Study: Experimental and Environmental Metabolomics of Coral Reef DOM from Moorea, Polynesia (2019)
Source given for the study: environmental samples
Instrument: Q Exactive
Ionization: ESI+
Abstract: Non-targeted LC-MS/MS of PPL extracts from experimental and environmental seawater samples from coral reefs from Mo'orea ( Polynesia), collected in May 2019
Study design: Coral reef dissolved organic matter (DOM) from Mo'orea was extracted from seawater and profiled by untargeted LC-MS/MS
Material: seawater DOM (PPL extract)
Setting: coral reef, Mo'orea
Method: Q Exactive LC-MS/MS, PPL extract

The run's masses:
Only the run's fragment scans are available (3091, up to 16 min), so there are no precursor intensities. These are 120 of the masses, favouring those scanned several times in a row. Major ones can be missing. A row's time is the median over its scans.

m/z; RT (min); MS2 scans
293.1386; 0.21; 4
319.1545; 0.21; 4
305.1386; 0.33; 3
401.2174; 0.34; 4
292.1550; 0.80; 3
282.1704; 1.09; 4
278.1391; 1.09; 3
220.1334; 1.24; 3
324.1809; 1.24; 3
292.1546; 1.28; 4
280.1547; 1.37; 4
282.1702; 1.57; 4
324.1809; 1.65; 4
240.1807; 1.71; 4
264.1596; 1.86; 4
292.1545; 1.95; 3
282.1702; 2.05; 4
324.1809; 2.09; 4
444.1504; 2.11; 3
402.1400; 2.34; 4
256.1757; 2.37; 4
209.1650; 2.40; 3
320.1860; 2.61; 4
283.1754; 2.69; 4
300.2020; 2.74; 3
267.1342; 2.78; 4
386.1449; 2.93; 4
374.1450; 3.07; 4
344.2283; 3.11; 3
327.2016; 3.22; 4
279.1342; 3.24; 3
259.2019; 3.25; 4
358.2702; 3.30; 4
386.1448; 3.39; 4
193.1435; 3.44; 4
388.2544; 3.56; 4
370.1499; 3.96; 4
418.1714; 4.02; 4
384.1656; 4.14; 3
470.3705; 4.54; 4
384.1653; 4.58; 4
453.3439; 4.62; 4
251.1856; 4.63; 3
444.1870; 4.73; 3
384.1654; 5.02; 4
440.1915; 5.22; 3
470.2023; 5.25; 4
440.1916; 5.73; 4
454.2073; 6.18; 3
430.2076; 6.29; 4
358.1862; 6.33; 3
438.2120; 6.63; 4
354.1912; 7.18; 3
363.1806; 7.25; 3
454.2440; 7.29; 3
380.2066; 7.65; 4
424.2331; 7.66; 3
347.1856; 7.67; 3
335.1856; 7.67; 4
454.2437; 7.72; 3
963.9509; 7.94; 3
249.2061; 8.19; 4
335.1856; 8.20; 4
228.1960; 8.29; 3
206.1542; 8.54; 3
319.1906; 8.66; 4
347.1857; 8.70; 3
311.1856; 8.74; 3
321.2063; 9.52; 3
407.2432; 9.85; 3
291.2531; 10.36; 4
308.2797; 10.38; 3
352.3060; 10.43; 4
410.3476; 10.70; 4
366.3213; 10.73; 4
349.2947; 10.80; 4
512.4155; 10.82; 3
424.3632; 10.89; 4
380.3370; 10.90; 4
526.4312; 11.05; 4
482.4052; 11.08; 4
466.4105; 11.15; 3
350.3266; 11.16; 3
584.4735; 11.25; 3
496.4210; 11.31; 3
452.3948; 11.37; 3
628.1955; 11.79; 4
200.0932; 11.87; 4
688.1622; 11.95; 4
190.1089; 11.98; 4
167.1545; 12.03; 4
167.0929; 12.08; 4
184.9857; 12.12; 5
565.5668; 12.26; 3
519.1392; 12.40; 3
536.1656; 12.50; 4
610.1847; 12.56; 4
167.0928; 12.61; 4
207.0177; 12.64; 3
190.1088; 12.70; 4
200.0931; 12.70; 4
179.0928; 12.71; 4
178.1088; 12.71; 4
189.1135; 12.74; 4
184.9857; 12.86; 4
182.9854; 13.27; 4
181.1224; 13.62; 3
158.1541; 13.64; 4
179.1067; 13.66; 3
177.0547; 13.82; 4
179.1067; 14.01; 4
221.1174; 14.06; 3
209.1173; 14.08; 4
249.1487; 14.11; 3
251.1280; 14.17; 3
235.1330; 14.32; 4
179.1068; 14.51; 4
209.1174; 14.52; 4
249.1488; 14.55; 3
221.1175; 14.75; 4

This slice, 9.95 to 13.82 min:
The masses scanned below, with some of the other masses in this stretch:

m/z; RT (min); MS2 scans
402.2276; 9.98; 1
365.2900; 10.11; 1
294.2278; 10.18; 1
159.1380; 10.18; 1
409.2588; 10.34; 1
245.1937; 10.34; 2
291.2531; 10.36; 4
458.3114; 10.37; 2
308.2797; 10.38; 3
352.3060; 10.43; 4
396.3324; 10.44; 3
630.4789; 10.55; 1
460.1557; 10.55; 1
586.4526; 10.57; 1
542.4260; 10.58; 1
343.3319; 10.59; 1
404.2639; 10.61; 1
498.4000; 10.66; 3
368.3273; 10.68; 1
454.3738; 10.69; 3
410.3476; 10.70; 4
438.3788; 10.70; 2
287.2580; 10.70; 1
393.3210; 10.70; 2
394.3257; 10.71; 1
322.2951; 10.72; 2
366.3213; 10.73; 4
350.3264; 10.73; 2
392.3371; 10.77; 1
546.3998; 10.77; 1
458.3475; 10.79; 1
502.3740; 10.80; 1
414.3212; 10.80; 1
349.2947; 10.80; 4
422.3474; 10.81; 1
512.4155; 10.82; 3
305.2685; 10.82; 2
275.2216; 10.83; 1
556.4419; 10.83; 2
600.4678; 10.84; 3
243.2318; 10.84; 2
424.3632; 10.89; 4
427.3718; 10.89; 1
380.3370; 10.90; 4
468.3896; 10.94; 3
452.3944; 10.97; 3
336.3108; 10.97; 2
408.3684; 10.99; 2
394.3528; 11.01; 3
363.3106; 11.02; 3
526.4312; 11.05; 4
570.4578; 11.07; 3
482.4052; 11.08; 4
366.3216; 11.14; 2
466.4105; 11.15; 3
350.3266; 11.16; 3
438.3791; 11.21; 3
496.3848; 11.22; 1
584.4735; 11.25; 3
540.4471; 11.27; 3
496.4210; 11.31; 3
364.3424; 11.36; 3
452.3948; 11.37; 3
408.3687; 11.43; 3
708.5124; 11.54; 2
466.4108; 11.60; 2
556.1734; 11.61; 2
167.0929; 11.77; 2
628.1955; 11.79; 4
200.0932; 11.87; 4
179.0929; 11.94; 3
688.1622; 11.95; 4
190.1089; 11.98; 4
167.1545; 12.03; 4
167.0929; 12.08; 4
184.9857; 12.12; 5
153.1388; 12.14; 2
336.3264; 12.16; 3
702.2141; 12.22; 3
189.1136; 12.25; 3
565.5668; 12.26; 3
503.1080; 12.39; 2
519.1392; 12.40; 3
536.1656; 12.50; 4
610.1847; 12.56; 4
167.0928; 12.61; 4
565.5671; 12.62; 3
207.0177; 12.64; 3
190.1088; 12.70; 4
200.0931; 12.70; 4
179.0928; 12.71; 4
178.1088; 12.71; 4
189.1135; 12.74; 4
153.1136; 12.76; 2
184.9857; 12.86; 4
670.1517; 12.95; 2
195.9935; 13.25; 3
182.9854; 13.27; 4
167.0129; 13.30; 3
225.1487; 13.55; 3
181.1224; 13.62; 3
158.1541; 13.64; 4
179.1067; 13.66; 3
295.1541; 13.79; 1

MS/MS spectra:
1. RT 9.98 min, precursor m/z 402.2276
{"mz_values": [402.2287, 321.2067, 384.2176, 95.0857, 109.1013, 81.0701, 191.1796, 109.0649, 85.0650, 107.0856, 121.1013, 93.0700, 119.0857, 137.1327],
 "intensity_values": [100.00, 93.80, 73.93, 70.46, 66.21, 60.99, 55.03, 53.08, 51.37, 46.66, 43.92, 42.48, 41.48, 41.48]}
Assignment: The ion is C23H32NO5+. Confidence 0.99.
Peak formulas, by exact mass:
- 402.2287 C23H32NO5+ precursor
- 384.2176 C23H30NO4+ (loss of H2O)
- 321.2067 C19H29O4+ (loss of C4H3NO)
- 191.1796 C14H23+
- 137.1327 C10H17+
- 121.1013 C9H13+
- 119.0857 C9H11+
- 109.1013 C8H13+
- 109.0649 C7H9O+
- 107.0856 C8H11+
- 95.0857 C7H11+
- 93.0700 C7H9+
- 85.0650 C5H9O+
- 81.0701 C6H9+

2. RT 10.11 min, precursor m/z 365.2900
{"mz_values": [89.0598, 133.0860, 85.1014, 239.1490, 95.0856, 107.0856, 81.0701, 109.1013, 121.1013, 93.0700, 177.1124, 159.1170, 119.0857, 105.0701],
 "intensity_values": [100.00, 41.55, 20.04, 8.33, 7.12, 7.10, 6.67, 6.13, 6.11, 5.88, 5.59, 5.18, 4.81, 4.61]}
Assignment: C19H41O6+; most likely C19H40O6 as [M+H]+. No structure assigned. Confidence 0.95. Likely class: Organooxygen compounds.
Ranked candidates for C19H40O6 [M+H]+:
- 0.44 3,6,9,12,15-Pentaoxatetracosan-1-ol, CCCCCCCCCOCCOCCOCCOCCOCCO
- 0.06 CCCCCC(C)CCOCCOCCOCCOCCOCCO
- 0.04 CCCCCCC(C)COCCOCCOCCOCCOCCO
- 0.04 CC(C)CCCCCCOCCOCCOCCOCCOCCO
- 0.03 CCC(C)CCCCCOCCOCCOCCOCCOCCO
- 0.39 not listed
Peak formulas, by exact mass:
- 239.1490 C10H23O6+
- 177.1124 C8H17O4+
- 159.1170 C12H15+
- 133.0860 C6H13O3+
- 121.1013 C9H13+
- 119.0857 C9H11+
- 109.1013 C8H13+
- 107.0856 C8H11+
- 105.0701 C8H9+
- 95.0856 C7H11+
- 93.0700 C7H9+
- 89.0598 C4H9O2+
- 85.1014 C6H13+
- 81.0701 C6H9+

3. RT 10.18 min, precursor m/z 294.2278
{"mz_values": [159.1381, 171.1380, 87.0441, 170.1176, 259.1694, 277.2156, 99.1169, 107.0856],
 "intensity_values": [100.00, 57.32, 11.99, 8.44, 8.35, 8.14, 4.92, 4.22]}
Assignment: C14H32NO5+; most likely C14H28O5 as [M+NH4]+. No structure assigned. Confidence 0.91.
Peak formulas, by exact mass:
- 159.1381 C9H19O2+
- 107.0856 C8H11+
- 99.1169 C7H15+
- 87.0441 C4H7O2+

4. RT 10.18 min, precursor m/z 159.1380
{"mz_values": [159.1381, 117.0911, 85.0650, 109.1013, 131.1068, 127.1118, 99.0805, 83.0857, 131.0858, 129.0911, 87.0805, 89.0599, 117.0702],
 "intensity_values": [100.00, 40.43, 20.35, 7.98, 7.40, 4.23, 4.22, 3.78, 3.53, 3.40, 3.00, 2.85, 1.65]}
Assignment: The ion is C9H19O2+. Confidence 1.00.
Peak formulas, by exact mass:
- 159.1381 C9H19O2+ precursor
- 131.1068 C7H15O2+ (loss of C2H4)
- 129.0911 C7H13O2+ (loss of C2H6)
- 127.1118 C8H15O+ (loss of CH4O)
- 117.0911 C6H13O2+ (loss of C3H6)
- 109.1013 C8H13+
- 99.0805 C6H11O+ (loss of C3H8O)
- 87.0805 C5H11O+ (loss of C4H8O)
- 85.0650 C5H9O+ (loss of C4H10O)
- 83.0857 C6H11+ (loss of C3H8O2)

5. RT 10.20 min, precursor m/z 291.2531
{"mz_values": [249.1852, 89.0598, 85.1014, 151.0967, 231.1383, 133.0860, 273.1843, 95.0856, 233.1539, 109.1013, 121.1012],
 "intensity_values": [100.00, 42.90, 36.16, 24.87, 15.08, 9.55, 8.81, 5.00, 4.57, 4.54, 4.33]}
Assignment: C16H35O4+; most likely C16H34O4 as [M+H]+. No structure assigned.

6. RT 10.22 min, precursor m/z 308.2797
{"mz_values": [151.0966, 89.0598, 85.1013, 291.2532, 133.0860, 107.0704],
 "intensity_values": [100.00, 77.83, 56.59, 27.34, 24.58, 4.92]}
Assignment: Elutes with scan 5, and the two masses fit one molecule, C16H34O4, as [M+H]+ there and [M+NH4]+ here. [M+NH4]+ of C16H34O4; a weak lead is 2-[2-(2-decoxyethoxy)ethoxy]ethanol, CCCCCCCCCCOCCOCCOCCO or something close to it. Confidence 0.56. Likely class: Organooxygen compounds.
Peak formulas, by exact mass:
- 291.2532 C16H35O4+ (loss of NH3)
- 151.0966 C6H15O4+
- 107.0704 C4H11O3+
- 85.1013 C6H13+

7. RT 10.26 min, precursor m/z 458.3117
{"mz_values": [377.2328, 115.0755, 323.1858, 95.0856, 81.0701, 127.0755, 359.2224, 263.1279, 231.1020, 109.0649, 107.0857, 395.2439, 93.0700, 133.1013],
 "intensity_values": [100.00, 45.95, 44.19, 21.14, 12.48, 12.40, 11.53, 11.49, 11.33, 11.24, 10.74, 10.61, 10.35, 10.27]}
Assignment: Best ion formula, uncertain: C24H44NO7+. Confidence 0.56.
Peak formulas, by exact mass:
- 395.2439 C22H35O6+
- 377.2328 C22H33O5+
- 359.2224 C22H31O4+
- 231.1020 C14H15O3+
- 133.1013 C10H13+
- 127.0755 C7H11O2+
- 115.0755 C6H11O2+
- 109.0649 C7H9O+
- 107.0857 C8H11+
- 95.0856 C7H11+
- 93.0700 C7H9+
- 81.0701 C6H9+

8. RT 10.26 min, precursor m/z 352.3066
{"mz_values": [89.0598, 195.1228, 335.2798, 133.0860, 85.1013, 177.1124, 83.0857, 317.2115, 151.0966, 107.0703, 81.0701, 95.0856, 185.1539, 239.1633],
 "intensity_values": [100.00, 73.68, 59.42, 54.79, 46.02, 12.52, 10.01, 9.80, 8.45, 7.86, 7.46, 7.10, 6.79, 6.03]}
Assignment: Neutral losses: NH3 to 335.2798. Fragments with one fitting formula: 151.0966 C6H15O4+, 133.0860 C6H13O3+, 107.0703 C4H11O3+, 95.0856 C7H11+, 89.0598 C4H9O2+, 85.1013 C6H13+, 83.0857 C6H11+, 81.0701 C6H9+. Often a marker: 133.0860 (polyethylene glycol unit), 89.0598 (polyethylene glycol unit); isomers are possible.

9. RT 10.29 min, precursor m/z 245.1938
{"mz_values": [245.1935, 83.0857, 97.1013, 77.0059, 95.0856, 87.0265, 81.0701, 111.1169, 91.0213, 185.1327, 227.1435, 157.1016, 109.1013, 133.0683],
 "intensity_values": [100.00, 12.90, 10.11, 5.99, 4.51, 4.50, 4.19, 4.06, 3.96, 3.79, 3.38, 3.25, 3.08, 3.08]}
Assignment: C14H29OS+; most likely C14H28OS as [M+H]+. No structure assigned. Confidence 0.88.
Peak formulas, by exact mass:
- 245.1935 C14H29OS+ precursor
- 133.0683 C6H13OS+
- 111.1169 C8H15+
- 109.1013 C8H13+
- 97.1013 C7H13+
- 95.0856 C7H11+
- 91.0213 C3H7OS+
- 87.0265 C4H7S+
- 83.0857 C6H11+
- 81.0701 C6H9+
- 77.0059 C2H5OS+

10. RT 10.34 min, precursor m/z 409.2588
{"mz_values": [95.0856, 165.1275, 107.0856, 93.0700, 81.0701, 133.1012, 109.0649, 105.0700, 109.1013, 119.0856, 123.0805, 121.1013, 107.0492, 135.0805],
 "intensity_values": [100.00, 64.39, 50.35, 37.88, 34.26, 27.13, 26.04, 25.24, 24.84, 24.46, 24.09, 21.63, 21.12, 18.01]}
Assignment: The ion is C23H37O6+. Confidence 1.00.
Peak formulas, by exact mass:
- 165.1275 C11H17O+
- 135.0805 C9H11O+
- 133.1012 C10H13+
- 123.0805 C8H11O+
- 121.1013 C9H13+
- 119.0856 C9H11+
- 109.1013 C8H13+
- 109.0649 C7H9O+
- 107.0856 C8H11+
- 107.0492 C7H7O+
- 105.0700 C8H9+
- 95.0856 C7H11+
- 93.0700 C7H9+
- 81.0701 C6H9+

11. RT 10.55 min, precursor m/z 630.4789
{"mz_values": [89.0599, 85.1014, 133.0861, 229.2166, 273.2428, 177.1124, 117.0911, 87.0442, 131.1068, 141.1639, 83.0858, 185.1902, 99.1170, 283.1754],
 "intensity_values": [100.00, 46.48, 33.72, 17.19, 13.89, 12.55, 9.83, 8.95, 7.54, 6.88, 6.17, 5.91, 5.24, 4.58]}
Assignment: [M+NH4]+ of C31H64O11; a weak lead is CCCCCCCCCCCOCCOCCOCCOCCOCCOCCOCCOCCOCCOCCO or something close to it. Confidence 0.52. Likely class: Organooxygen compounds.
Peak formulas, by exact mass:
- 283.1754 C12H27O7+
- 273.2428 C16H33O3+
- 229.2166 C14H29O2+
- 185.1902 C12H25O+
- 177.1124 C8H17O4+
- 141.1639 C10H21+
- 133.0861 C6H13O3+
- 131.1068 C7H15O2+
- 117.0911 C6H13O2+
- 99.1170 C7H15+
- 89.0599 C4H9O2+
- 87.0442 C4H7O2+
- 85.1014 C6H13+
- 83.0858 C6H11+

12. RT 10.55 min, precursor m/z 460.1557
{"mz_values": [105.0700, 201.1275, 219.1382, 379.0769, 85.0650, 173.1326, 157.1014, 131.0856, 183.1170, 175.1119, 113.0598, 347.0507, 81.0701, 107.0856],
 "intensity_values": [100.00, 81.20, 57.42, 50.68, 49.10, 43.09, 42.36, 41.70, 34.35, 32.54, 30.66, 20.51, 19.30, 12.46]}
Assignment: Fragments with one fitting formula: 173.1326 C13H17+, 157.1014 C12H13+, 131.0856 C10H11+, 113.0598 C6H9O2+, 107.0856 C8H11+, 105.0700 C8H9+, 85.0650 C5H9O+, 81.0701 C6H9+. Ranked ion formulas (unconfirmed): C18H26N3O11+ 0.13.

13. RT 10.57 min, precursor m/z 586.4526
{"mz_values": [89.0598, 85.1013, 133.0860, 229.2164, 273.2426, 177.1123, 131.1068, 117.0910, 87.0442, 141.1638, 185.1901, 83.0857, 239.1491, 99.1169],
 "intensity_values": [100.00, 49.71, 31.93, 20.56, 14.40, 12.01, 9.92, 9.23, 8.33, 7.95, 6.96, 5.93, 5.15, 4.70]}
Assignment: [M+NH4]+ of C29H60O10; a weak lead is CCCCCCCCCCCOCCOCCOCCOCCOCCOCCOCCOCCOCCO or something close to it. Confidence 0.51. Likely class: Organooxygen compounds.
Peak formulas, by exact mass:
- 273.2426 C16H33O3+
- 239.1491 C10H23O6+
- 229.2164 C14H29O2+
- 185.1901 C12H25O+
- 177.1123 C8H17O4+
- 141.1638 C10H21+
- 133.0860 C6H13O3+
- 131.1068 C7H15O2+
- 117.0910 C6H13O2+
- 99.1169 C7H15+
- 89.0598 C4H9O2+
- 87.0442 C4H7O2+
- 85.1013 C6H13+
- 83.0857 C6H11+

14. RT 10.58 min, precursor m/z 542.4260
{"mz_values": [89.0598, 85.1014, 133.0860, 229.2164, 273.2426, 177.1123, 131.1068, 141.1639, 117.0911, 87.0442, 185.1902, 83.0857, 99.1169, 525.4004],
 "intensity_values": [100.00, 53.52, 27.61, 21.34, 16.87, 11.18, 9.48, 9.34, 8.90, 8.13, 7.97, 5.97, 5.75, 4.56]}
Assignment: [M+NH4]+ of C27H56O9; a weak lead is CCCCCCCCCCCOCCOCCOCCOCCOCCOCCOCCOCCO or something close to it. Confidence 0.50. Likely class: Organooxygen compounds.
Peak formulas, by exact mass:
- 525.4004 C27H57O9+ (loss of NH3)
- 273.2426 C16H33O3+
- 229.2164 C14H29O2+
- 185.1902 C12H25O+
- 177.1123 C8H17O4+
- 141.1639 C10H21+
- 133.0860 C6H13O3+
- 131.1068 C7H15O2+
- 117.0911 C6H13O2+
- 99.1169 C7H15+
- 89.0598 C4H9O2+
- 87.0442 C4H7O2+
- 85.1014 C6H13+
- 83.0857 C6H11+

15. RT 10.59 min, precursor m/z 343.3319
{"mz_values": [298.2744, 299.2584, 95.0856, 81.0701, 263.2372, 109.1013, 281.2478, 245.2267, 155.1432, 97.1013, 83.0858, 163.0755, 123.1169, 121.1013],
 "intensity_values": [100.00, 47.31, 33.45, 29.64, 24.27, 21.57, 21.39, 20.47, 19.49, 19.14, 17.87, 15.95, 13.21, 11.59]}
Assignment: Neutral losses: C2H7N to 298.2744. Fragments with one fitting formula: 155.1432 C10H19O+, 123.1169 C9H15+, 121.1013 C9H13+, 109.1013 C8H13+, 97.1013 C7H13+, 95.0856 C7H11+, 83.0858 C6H11+, 81.0701 C6H9+.

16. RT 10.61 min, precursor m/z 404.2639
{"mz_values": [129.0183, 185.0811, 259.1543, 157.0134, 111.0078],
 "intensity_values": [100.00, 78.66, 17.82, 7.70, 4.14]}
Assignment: C20H38NO7+; most likely C20H34O7 as [M+NH4]+. No structure assigned. Confidence 0.87. Likely class: Carboxylic acids and derivatives.
Peak formulas, by exact mass:
- 259.1543 C13H23O5+
- 185.0811 C9H13O4+
- 157.0134 C6H5O5+
- 129.0183 C5H5O4+
- 111.0078 C5H3O3+

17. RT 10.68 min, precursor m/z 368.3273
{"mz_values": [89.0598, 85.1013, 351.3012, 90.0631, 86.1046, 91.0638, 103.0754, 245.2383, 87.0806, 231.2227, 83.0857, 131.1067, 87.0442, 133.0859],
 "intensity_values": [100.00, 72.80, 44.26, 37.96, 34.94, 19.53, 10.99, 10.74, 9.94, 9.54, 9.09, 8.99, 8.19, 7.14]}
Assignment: Neutral losses: NH3 to 351.3012. Ranked ion formulas (unconfirmed): C21H42N3O2+ 0.88. If right, neutral C21H41N3O2, [M+H]+. Under C21H42N3O2+: assigned product ions: 351.3012 C21H39N2O2+, 131.1067 C7H15O2+, 103.0754 C5H11O2+, 87.0806 C5H11O+, 87.0442 C4H7O2+, 85.1013 C6H13+, 83.0857 C6H11+.

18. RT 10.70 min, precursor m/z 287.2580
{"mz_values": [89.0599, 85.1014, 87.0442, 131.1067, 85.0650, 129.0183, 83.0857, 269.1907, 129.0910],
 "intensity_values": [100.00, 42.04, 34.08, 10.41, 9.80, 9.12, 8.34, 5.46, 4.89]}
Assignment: C17H35O3+; most likely C17H34O3 as [M+H]+. No structure assigned. Confidence 0.72.
Ranked candidates for C17H34O3 [M+H]+:
- 0.44 1-[2-(2-prop-2-enoxyethoxy)ethoxy]decane, C=CCOCCOCCOCCCCCCCCCC
- 0.56 not listed
Peak formulas, by exact mass:
- 131.1067 C7H15O2+
- 129.0910 C7H13O2+
- 87.0442 C4H7O2+
- 85.1014 C6H13+
- 85.0650 C5H9O+
- 83.0857 C6H11+

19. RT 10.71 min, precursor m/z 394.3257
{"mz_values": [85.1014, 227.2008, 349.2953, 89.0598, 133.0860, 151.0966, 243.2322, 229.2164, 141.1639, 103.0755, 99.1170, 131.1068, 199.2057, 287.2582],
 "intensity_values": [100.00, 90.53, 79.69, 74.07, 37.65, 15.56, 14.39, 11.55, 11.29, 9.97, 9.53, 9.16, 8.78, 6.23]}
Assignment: Best ion formula, uncertain: C21H45O6+. What was isolated is the M+1 isotope of that ion. Confidence 0.69.

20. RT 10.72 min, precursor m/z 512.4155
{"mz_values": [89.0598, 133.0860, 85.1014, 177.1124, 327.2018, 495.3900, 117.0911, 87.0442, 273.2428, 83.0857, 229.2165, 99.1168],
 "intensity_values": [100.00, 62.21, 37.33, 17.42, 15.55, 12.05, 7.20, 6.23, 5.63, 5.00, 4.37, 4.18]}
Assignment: [M+NH4]+ of C26H54O8; a weak lead is Dodecylheptaglycol, CCCCCCCCCCCCOCCOCCOCCOCCOCCOCCOCCO or something close to it. Confidence 0.69. Likely class: Organooxygen compounds.
Peak formulas, by exact mass:
- 495.3900 C26H55O8+ (loss of NH3)
- 327.2018 C14H31O8+
- 273.2428 C16H33O3+
- 229.2165 C14H29O2+
- 177.1124 C8H17O4+
- 133.0860 C6H13O3+
- 117.0911 C6H13O2+
- 99.1168 C7H15+
- 89.0598 C4H9O2+
- 87.0442 C4H7O2+
- 85.1014 C6H13+
- 83.0857 C6H11+

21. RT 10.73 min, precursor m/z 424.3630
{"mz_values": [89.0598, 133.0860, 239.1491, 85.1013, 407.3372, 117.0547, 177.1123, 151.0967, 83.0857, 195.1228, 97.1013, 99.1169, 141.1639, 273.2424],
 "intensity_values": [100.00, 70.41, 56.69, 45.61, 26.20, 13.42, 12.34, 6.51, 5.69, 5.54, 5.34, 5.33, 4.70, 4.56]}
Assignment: Likely Laureth-5, CCCCCCCCCCCCOCCOCCOCCOCCOCCO or a close isomer (C22H46O6, [M+NH4]+). Confidence 0.80. Likely class: Organooxygen compounds.
Peak formulas, by exact mass:
- 407.3372 C22H47O6+ (loss of NH3)
- 239.1491 C10H23O6+
- 195.1228 C8H19O5+
- 151.0967 C6H15O4+
- 141.1639 C10H21+
- 117.0547 C5H9O3+
- 99.1169 C7H15+
- 97.1013 C7H13+
- 85.1013 C6H13+
- 83.0857 C6H11+

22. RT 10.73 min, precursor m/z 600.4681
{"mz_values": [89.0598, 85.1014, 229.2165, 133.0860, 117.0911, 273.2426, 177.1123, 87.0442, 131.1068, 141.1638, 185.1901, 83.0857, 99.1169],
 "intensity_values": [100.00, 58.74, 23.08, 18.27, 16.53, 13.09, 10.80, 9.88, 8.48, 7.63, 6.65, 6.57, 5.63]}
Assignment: Likely Polidocanol, CCCCCCCCCCCCOCCOCCOCCOCCOCCOCCOCCOCCOCCO or a close isomer (C30H62O10, [M+NH4]+). Confidence 0.86. Likely class: Organooxygen compounds.
Peak formulas, by exact mass:
- 273.2426 C16H33O3+
- 229.2165 C14H29O2+
- 185.1901 C12H25O+
- 177.1123 C8H17O4+
- 141.1638 C10H21+
- 133.0860 C6H13O3+
- 131.1068 C7H15O2+
- 117.0911 C6H13O2+
- 99.1169 C7H15+
- 89.0598 C4H9O2+
- 87.0442 C4H7O2+
- 85.1014 C6H13+
- 83.0857 C6H11+

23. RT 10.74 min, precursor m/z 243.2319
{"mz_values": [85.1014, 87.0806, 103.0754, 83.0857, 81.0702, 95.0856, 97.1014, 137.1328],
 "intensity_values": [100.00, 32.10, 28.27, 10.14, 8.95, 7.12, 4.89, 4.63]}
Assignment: C15H31O2+; most likely C15H30O2 as [M+H]+. No structure assigned. Confidence 0.74.
Peak formulas, by exact mass:
- 103.0754 C5H11O2+
- 97.1014 C7H13+
- 95.0856 C7H11+
- 87.0806 C5H11O+
- 85.1014 C6H13+
- 83.0857 C6H11+
- 81.0702 C6H9+

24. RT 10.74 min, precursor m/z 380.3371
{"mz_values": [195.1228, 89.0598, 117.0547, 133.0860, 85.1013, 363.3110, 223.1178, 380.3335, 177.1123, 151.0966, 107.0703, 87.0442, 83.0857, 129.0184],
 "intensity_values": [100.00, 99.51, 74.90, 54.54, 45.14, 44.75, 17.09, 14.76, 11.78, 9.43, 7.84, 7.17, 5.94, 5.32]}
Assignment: [M+NH4]+ of C20H42O5; a weak lead is 3,6,9,12-Tetraoxatetracosan-1-ol, CCCCCCCCCCCCOCCOCCOCCOCCO or something close to it. Confidence 0.69. Likely class: Organooxygen compounds.
Peak formulas, by exact mass:
- 380.3335 C20H46NO5+ precursor
- 363.3110 C20H43O5+ (loss of NH3)
- 195.1228 C8H19O5+
- 151.0966 C6H15O4+
- 117.0547 C5H9O3+
- 107.0703 C4H11O3+
- 87.0442 C4H7O2+
- 85.1013 C6H13+
- 83.0857 C6H11+

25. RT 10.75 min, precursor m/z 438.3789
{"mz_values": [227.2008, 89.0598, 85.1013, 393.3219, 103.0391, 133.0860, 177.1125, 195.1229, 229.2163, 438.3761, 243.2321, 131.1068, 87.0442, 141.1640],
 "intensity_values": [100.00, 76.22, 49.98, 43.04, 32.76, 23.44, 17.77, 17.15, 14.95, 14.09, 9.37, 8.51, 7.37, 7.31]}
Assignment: C23H52NO6+; most likely C23H48O6 as [M+NH4]+. No structure assigned. Confidence 0.75.
Peak formulas, by exact mass:
- 438.3761 C23H52NO6+ precursor
- 393.3219 C21H45O6+ (loss of C2H7N)
- 229.2163 C14H29O2+
- 227.2008 C14H27O2+
- 195.1229 C8H19O5+
- 141.1640 C10H21+
- 131.1068 C7H15O2+
- 103.0391 C4H7O3+
- 87.0442 C4H7O2+
- 85.1013 C6H13+

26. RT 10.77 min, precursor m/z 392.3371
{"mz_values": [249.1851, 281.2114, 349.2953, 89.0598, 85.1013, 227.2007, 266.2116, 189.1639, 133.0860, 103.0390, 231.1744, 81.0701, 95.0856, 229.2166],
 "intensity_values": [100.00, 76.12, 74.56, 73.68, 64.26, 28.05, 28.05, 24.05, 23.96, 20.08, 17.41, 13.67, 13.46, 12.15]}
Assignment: Best ion formula, uncertain: C21H46NO5+. Another ion of the same compound would help confirm this. Confidence 0.86.
Peak formulas, by exact mass:
- 349.2953 C19H41O5+ (loss of C2H5N)
- 229.2166 C14H29O2+
- 189.1639 C14H21+
- 103.0390 C4H7O3+
- 95.0856 C7H11+
- 85.1013 C6H13+
- 81.0701 C6H9+

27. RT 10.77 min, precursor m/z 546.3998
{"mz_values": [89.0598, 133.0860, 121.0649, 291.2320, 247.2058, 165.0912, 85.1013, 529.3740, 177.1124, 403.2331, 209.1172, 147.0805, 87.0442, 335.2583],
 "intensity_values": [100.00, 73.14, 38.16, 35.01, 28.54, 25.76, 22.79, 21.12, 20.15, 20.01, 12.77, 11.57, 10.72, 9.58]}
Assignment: [M+NH4]+ of C29H52O8; a weak lead is CCCCCCCCCc1ccc(OCCOCCOCCOCCOCCOCCOCCO)cc1 or something close to it. Confidence 0.52. Likely class: Benzene and substituted derivatives.
Ranked candidates for C29H52O8 [M+NH4]+:
- 0.22 CCCCCCCCCc1ccc(OCCOCCOCCOCCOCCOCCOCCO)cc1
- 0.18 CCCCCCC(C)(C)c1ccc(OCCOCCOCCOCCOCCOCCOCCO)cc1
- 0.60 not listed
Peak formulas, by exact mass:
- 529.3740 C29H53O8+ (loss of NH3)
- 403.2331 C20H35O8+
- 291.2320 C19H31O2+
- 247.2058 C17H27O+
- 209.1172 C12H17O3+
- 165.0912 C10H13O2+
- 147.0805 C10H11O+
- 121.0649 C8H9O+
- 87.0442 C4H7O2+
- 85.1013 C6H13+

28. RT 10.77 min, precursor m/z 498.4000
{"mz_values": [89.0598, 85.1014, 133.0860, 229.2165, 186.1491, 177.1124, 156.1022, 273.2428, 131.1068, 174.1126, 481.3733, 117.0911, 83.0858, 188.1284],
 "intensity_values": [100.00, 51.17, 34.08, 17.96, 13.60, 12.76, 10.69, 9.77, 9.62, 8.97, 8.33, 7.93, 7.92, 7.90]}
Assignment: [M+NH4]+ of C25H52O8; a weak lead is CCCCCCCCCCCOCCOCCOCCOCCOCCOCCOCCO or something close to it. Confidence 0.50. Likely class: Organooxygen compounds.
Peak formulas, by exact mass:
- 481.3733 C25H53O8+ (loss of NH3)
- 273.2428 C16H33O3+
- 229.2165 C14H29O2+
- 188.1284 C9H18NO3+
- 186.1491 C10H20NO2+
- 177.1124 C8H17O4+
- 174.1126 C8H16NO3+
- 156.1022 C8H14NO2+
- 133.0860 C6H13O3+
- 131.1068 C7H15O2+
- 117.0911 C6H13O2+
- 89.0598 C4H9O2+
- 85.1014 C6H13+
- 83.0858 C6H11+

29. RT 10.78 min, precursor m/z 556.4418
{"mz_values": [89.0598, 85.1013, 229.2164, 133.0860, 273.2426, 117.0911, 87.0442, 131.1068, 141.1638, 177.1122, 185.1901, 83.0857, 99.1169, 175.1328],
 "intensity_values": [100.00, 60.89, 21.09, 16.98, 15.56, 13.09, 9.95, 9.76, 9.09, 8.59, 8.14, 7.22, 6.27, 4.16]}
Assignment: [M+NH4]+ of C28H58O9; a weak lead is Octaethylene glycol monododecyl ether, CCCCCCCCCCCCOCCOCCOCCOCCOCCOCCOCCOCCO or something close to it. Confidence 0.51. Likely class: Organooxygen compounds.
Peak formulas, by exact mass:
- 273.2426 C16H33O3+
- 229.2164 C14H29O2+
- 185.1901 C12H25O+
- 177.1122 C8H17O4+
- 175.1328 C9H19O3+
- 141.1638 C10H21+
- 133.0860 C6H13O3+
- 131.1068 C7H15O2+
- 117.0911 C6H13O2+
- 99.1169 C7H15+
- 89.0598 C4H9O2+
- 87.0442 C4H7O2+
- 85.1013 C6H13+
- 83.0857 C6H11+

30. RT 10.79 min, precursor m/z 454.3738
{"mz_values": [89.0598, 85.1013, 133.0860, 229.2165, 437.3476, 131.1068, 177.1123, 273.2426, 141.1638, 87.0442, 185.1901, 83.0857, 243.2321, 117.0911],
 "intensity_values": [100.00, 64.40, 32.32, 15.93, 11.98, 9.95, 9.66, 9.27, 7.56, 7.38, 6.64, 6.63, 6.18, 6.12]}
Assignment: [M+NH4]+ of C23H48O7; a weak lead is CCCCCCCCCCCOCCOCCOCCOCCOCCOCCO or something close to it. Confidence 0.51. Likely class: Organooxygen compounds.
Peak formulas, by exact mass:
- 437.3476 C23H49O7+ (loss of NH3)
- 243.2321 C15H31O2+
- 229.2165 C14H29O2+
- 185.1901 C12H25O+
- 177.1123 C8H17O4+
- 141.1638 C10H21+
- 133.0860 C6H13O3+
- 131.1068 C7H15O2+
- 117.0911 C6H13O2+
- 89.0598 C4H9O2+
- 87.0442 C4H7O2+
- 85.1013 C6H13+
- 83.0857 C6H11+

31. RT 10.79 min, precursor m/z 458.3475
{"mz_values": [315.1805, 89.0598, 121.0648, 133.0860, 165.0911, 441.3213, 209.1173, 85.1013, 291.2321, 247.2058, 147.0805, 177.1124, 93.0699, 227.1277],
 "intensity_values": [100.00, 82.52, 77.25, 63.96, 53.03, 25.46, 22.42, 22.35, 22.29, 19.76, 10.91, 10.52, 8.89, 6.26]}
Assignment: C25H48NO6+; most likely C25H44O6 as [M+NH4]+. No structure assigned. Confidence 1.00. Likely class: Benzene and substituted derivatives.
Ranked candidates for C25H44O6 [M+NH4]+:
- 0.28 CCCCCCC(C)(C)c1ccc(OCCOCCOCCOCCOCCO)cc1
- 0.14 CCCCCCCCCc1ccc(OCCOCCOCCOCCOCCO)cc1
- 0.58 not listed
Peak formulas, by exact mass:
- 441.3213 C25H45O6+ (loss of NH3)
- 315.1805 C16H27O6+
- 247.2058 C17H27O+
- 227.1277 C12H19O4+
- 209.1173 C12H17O3+
- 165.0911 C10H13O2+
- 147.0805 C10H11O+
- 121.0648 C8H9O+
- 93.0699 C7H9+
- 85.1013 C6H13+

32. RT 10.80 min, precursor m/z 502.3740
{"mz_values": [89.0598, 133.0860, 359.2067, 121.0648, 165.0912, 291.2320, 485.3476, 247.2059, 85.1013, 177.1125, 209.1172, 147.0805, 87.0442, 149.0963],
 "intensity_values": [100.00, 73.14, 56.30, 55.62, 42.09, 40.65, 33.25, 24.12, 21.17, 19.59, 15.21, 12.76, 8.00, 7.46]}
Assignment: C27H52NO7+; most likely C27H48O7 as [M+NH4]+. No structure assigned. Confidence 1.00. Likely class: Benzene and substituted derivatives.
Ranked candidates for C27H48O7 [M+NH4]+:
- 0.21 CCCCCCC(C)(C)c1ccc(OCCOCCOCCOCCOCCOCCO)cc1
- 0.14 CCCCCCCCCc1ccc(OCCOCCOCCOCCOCCOCCO)cc1
- 0.65 not listed
Peak formulas, by exact mass:
- 485.3476 C27H49O7+ (loss of NH3)
- 359.2067 C18H31O7+
- 247.2059 C17H27O+
- 209.1172 C12H17O3+
- 165.0912 C10H13O2+
- 149.0963 C10H13O+
- 147.0805 C10H11O+
- 121.0648 C8H9O+
- 87.0442 C4H7O2+
- 85.1013 C6H13+

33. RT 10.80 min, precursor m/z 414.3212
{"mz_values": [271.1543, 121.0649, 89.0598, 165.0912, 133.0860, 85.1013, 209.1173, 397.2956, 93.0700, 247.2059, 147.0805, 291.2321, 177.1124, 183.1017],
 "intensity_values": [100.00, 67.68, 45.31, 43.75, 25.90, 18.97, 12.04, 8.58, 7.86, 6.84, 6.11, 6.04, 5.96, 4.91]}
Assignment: C23H44NO5+; most likely C23H40O5 as [M+NH4]+. No structure assigned. Confidence 1.00.
Peak formulas, by exact mass:
- 397.2956 C23H41O5+ (loss of NH3)
- 271.1543 C14H23O5+
- 209.1173 C12H17O3+
- 183.1017 C10H15O3+
- 165.0912 C10H13O2+
- 147.0805 C10H11O+
- 121.0649 C8H9O+
- 93.0700 C7H9+
- 85.1013 C6H13+

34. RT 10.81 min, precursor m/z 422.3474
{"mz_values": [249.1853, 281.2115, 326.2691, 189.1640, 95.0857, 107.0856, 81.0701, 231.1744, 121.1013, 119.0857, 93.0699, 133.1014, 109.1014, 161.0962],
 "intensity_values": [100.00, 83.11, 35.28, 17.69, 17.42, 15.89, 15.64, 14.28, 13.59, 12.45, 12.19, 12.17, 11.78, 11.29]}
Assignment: Best ion formula, uncertain: C22H48NO6+. This scan alone may not settle the call. Confidence 0.77.
Peak formulas, by exact mass:
- 326.2691 C19H36NO3+
- 231.1744 C16H23O+
- 189.1640 C14H21+
- 161.0962 C11H13O+
- 133.1014 C10H13+
- 121.1013 C9H13+
- 119.0857 C9H11+
- 109.1014 C8H13+
- 107.0856 C8H11+
- 95.0857 C7H11+
- 93.0699 C7H9+
- 81.0701 C6H9+

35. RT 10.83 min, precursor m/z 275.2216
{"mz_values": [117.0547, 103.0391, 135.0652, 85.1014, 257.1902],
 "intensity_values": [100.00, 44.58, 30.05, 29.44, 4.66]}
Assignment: C15H31O4+; most likely C15H30O4 as [M+H]+. No structure assigned. Confidence 0.98.
Peak formulas, by exact mass:
- 135.0652 C5H11O4+
- 117.0547 C5H9O3+
- 103.0391 C4H7O3+
- 85.1014 C6H13+

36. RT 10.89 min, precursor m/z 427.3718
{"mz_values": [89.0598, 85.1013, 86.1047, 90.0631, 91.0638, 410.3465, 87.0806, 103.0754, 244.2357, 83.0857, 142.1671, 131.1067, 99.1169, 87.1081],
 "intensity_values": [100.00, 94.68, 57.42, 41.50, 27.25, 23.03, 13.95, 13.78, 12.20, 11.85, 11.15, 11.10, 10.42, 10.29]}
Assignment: Fragments with one fitting formula: 131.1067 C7H15O2+, 103.0754 C5H11O2+, 99.1169 C7H15+, 89.0598 C4H9O2+, 87.0806 C5H11O+, 85.1013 C6H13+, 83.0857 C6H11+. Often a marker: 89.0598 (polyethylene glycol unit); isomers are possible.

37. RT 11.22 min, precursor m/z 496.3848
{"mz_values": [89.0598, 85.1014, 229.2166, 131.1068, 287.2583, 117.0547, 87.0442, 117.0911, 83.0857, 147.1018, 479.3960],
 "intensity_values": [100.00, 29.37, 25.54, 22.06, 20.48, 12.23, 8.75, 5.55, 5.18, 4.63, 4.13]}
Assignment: C25H54NO8+; most likely C25H50O8 as [M+NH4]+. No structure assigned. Confidence 0.96.
Peak formulas, by exact mass:
- 287.2583 C17H35O3+
- 229.2166 C14H29O2+
- 147.1018 C7H15O3+
- 131.1068 C7H15O2+
- 117.0911 C6H13O2+
- 117.0547 C5H9O3+
- 89.0598 C4H9O2+
- 87.0442 C4H7O2+
- 85.1014 C6H13+
- 83.0857 C6H11+

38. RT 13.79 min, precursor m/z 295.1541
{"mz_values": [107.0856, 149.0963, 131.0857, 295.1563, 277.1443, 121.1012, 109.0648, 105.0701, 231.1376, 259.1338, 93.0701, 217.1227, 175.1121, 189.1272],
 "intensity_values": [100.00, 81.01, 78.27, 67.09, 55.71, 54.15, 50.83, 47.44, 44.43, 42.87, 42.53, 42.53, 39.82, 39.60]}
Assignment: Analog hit: artemisinin | CC1CCC2C(C)C(=O)OC3OC4(C)CCC1C32OO4 | [M+H-H2O]+ | delta +30.0106 | +CH2O. Ion formula C16H23O5+. The formula is firmer than the structure.
Peak formulas, by exact mass:
- 295.1563 C16H23O5+ precursor
- 277.1443 C16H21O4+ (loss of H2O)
- 259.1338 C16H19O3+ (loss of 2 H2O)
- 231.1376 C15H19O2+ (loss of CH2O2 + H2O)
- 217.1227 C14H17O2+ (loss of C2H6O3)
- 189.1272 C13H17O+
- 175.1121 C12H15O+
- 149.0963 C10H13O+
- 131.0857 C10H11+
- 121.1012 C9H13+
- 109.0648 C7H9O+
- 107.0856 C8H11+
- 105.0701 C8H9+
- 93.0701 C7H9+

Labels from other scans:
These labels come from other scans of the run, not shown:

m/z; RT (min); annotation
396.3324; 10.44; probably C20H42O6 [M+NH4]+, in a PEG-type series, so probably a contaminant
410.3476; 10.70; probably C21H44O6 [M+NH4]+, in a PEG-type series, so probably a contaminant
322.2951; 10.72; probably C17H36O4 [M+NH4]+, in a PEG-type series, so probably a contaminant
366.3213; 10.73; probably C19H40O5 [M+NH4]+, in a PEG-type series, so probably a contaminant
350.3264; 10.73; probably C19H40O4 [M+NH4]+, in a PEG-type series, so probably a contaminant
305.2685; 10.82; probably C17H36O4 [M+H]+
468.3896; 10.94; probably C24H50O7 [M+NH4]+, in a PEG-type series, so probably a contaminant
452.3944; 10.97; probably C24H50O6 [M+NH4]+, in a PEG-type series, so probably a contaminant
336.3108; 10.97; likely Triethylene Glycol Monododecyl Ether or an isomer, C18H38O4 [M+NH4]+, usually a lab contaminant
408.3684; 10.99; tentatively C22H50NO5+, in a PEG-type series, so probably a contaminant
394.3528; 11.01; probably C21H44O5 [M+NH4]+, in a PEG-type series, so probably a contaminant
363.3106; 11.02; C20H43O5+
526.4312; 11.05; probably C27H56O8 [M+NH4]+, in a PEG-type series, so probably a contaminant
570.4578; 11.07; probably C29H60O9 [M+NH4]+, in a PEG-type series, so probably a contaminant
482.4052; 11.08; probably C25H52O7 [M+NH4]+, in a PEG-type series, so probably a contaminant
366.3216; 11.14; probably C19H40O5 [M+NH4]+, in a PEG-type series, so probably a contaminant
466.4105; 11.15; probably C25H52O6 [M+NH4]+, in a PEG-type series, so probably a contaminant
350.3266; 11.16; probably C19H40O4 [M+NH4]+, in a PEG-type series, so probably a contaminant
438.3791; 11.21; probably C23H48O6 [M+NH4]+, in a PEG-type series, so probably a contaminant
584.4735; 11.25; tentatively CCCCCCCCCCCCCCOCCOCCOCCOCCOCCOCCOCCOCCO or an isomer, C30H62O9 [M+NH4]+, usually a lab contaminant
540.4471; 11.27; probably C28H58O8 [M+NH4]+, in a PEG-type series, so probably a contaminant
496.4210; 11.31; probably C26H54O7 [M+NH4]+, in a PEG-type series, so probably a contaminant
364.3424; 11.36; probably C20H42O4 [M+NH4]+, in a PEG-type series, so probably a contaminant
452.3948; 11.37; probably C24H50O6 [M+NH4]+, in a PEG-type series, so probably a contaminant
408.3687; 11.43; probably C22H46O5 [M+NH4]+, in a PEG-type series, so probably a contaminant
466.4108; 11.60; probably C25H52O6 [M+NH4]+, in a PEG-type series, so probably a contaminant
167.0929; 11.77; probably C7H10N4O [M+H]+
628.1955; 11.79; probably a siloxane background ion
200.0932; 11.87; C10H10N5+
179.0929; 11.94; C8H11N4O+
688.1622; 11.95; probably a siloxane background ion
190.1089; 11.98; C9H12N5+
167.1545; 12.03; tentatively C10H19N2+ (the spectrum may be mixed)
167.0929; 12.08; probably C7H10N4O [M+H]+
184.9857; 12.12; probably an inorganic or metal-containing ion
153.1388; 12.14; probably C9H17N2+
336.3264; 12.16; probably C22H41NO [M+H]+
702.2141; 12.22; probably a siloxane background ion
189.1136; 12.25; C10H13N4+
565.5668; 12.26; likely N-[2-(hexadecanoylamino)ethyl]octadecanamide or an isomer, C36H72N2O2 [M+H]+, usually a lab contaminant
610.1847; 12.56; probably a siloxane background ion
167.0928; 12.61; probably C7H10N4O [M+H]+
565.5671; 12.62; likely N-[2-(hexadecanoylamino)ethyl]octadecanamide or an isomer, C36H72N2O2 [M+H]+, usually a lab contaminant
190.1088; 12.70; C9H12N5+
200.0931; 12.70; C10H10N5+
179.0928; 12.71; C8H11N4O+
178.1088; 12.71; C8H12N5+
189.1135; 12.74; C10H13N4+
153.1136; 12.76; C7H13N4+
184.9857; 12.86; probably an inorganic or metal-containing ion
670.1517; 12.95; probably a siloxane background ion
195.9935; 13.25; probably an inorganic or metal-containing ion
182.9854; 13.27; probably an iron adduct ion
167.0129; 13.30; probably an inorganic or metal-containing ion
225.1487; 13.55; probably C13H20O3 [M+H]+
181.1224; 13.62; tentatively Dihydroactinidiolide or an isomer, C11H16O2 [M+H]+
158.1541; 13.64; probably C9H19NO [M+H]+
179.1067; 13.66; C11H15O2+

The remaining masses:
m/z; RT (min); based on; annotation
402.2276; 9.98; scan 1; C23H32NO5+
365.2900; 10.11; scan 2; probably C19H40O6 [M+H]+
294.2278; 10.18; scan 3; probably C14H28O5 [M+NH4]+
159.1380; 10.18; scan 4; C9H19O2+
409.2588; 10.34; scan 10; C23H37O6+
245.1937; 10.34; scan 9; probably C14H28OS [M+H]+
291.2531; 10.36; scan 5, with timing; probably [M+H]+ of the molecule that gives 308.2797 (tentatively 2-[2-(2-decoxyethoxy)ethoxy]ethanol or an isomer), usually a lab contaminant
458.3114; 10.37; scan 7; tentatively C24H44NO7+
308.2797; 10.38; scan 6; tentatively 2-[2-(2-decoxyethoxy)ethoxy]ethanol or an isomer, C16H34O4 [M+NH4]+, usually a lab contaminant
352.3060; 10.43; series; likely a PEG-type polymer or detergent, in a series 44.026 Da apart in neutral mass
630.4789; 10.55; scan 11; tentatively CCCCCCCCCCCOCCOCCOCCOCCOCCOCCOCCOCCOCCOCCO or an isomer, C31H64O11 [M+NH4]+, usually a lab contaminant
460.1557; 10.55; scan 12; unlabelled
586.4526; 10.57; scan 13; tentatively CCCCCCCCCCCOCCOCCOCCOCCOCCOCCOCCOCCOCCO or an isomer, C29H60O10 [M+NH4]+, usually a lab contaminant
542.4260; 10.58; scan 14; tentatively CCCCCCCCCCCOCCOCCOCCOCCOCCOCCOCCOCCO or an isomer, C27H56O9 [M+NH4]+, usually a lab contaminant
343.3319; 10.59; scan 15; unlabelled
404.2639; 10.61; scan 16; probably C20H34O7 [M+NH4]+
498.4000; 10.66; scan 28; tentatively CCCCCCCCCCCOCCOCCOCCOCCOCCOCCOCCO or an isomer, C25H52O8 [M+NH4]+, usually a lab contaminant
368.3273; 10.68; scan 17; unlabelled
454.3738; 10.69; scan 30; tentatively CCCCCCCCCCCOCCOCCOCCOCCOCCOCCO or an isomer, C23H48O7 [M+NH4]+, usually a lab contaminant
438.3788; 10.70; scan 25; probably C23H48O6 [M+NH4]+, in a PEG-type series, so probably a contaminant
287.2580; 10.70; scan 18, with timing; probably [M+H-H2O]+ of the molecule that gives 322.2951 (C17H36O4), in a PEG-type series, so probably a contaminant
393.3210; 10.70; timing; probably [M+H]+ of the molecule that gives 410.3476 (C21H44O6), in a PEG-type series, so probably a contaminant
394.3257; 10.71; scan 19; perhaps an isotope peak of C21H45O6+
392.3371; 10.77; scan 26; tentatively C21H46NO5+
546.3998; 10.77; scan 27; tentatively CCCCCCCCCc1ccc(OCCOCCOCCOCCOCCOCCOCCO)cc1 or an isomer, C29H52O8 [M+NH4]+, usually a lab contaminant
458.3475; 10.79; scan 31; probably C25H44O6 [M+NH4]+, in a PEG-type series, so probably a contaminant
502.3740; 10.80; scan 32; probably C27H48O7 [M+NH4]+, in a PEG-type series, so probably a contaminant
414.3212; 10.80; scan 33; probably C23H40O5 [M+NH4]+, in a PEG-type series, so probably a contaminant
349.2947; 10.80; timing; probably [M+H]+ of the molecule that gives 366.3213 (C19H40O5), in a PEG-type series, so probably a contaminant
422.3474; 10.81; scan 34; tentatively C22H48NO6+
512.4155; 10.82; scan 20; tentatively Dodecylheptaglycol or an isomer, C26H54O8 [M+NH4]+, usually a lab contaminant
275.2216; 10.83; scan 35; probably C15H30O4 [M+H]+
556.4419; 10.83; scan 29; tentatively Octaethylene glycol monododecyl ether or an isomer, C28H58O9 [M+NH4]+, usually a lab contaminant
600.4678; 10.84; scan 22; likely Polidocanol or an isomer, C30H62O10 [M+NH4]+, usually a lab contaminant
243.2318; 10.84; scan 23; probably C15H30O2 [M+H]+
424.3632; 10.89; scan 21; likely Laureth-5 or an isomer, C22H46O6 [M+NH4]+, usually a lab contaminant
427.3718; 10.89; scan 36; unlabelled
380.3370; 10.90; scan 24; tentatively 3,6,9,12-Tetraoxatetracosan-1-ol or an isomer, C20H42O5 [M+NH4]+, usually a lab contaminant
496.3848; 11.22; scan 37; probably C25H50O8 [M+NH4]+
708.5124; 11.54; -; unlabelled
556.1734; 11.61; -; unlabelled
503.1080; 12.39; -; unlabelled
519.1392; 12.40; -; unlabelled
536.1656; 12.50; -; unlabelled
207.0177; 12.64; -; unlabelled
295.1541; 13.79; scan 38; C16H23O5+

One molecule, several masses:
- At 10.38 min, 2 masses probably come from one molecule, tentatively 2-[2-(2-decoxyethoxy)ethoxy]ethanol or an isomer (C16H34O4), usually a lab contaminant: 308.2797 [M+NH4]+ and 291.2531 [M+H]+.
- At 10.70 min, 2 masses probably come from one molecule, C21H44O6, in a PEG-type series, so probably a contaminant: 410.3476 [M+NH4]+ and 393.3210 [M+H]+.
- At 10.72 min, 2 masses probably come from one molecule, C17H36O4, in a PEG-type series, so probably a contaminant: 322.2951 [M+NH4]+ and 287.2580 [M+H-H2O]+.
- At 10.73 min, 2 masses probably come from one molecule, C19H40O5, in a PEG-type series, so probably a contaminant: 366.3213 [M+NH4]+ and 349.2947 [M+H]+.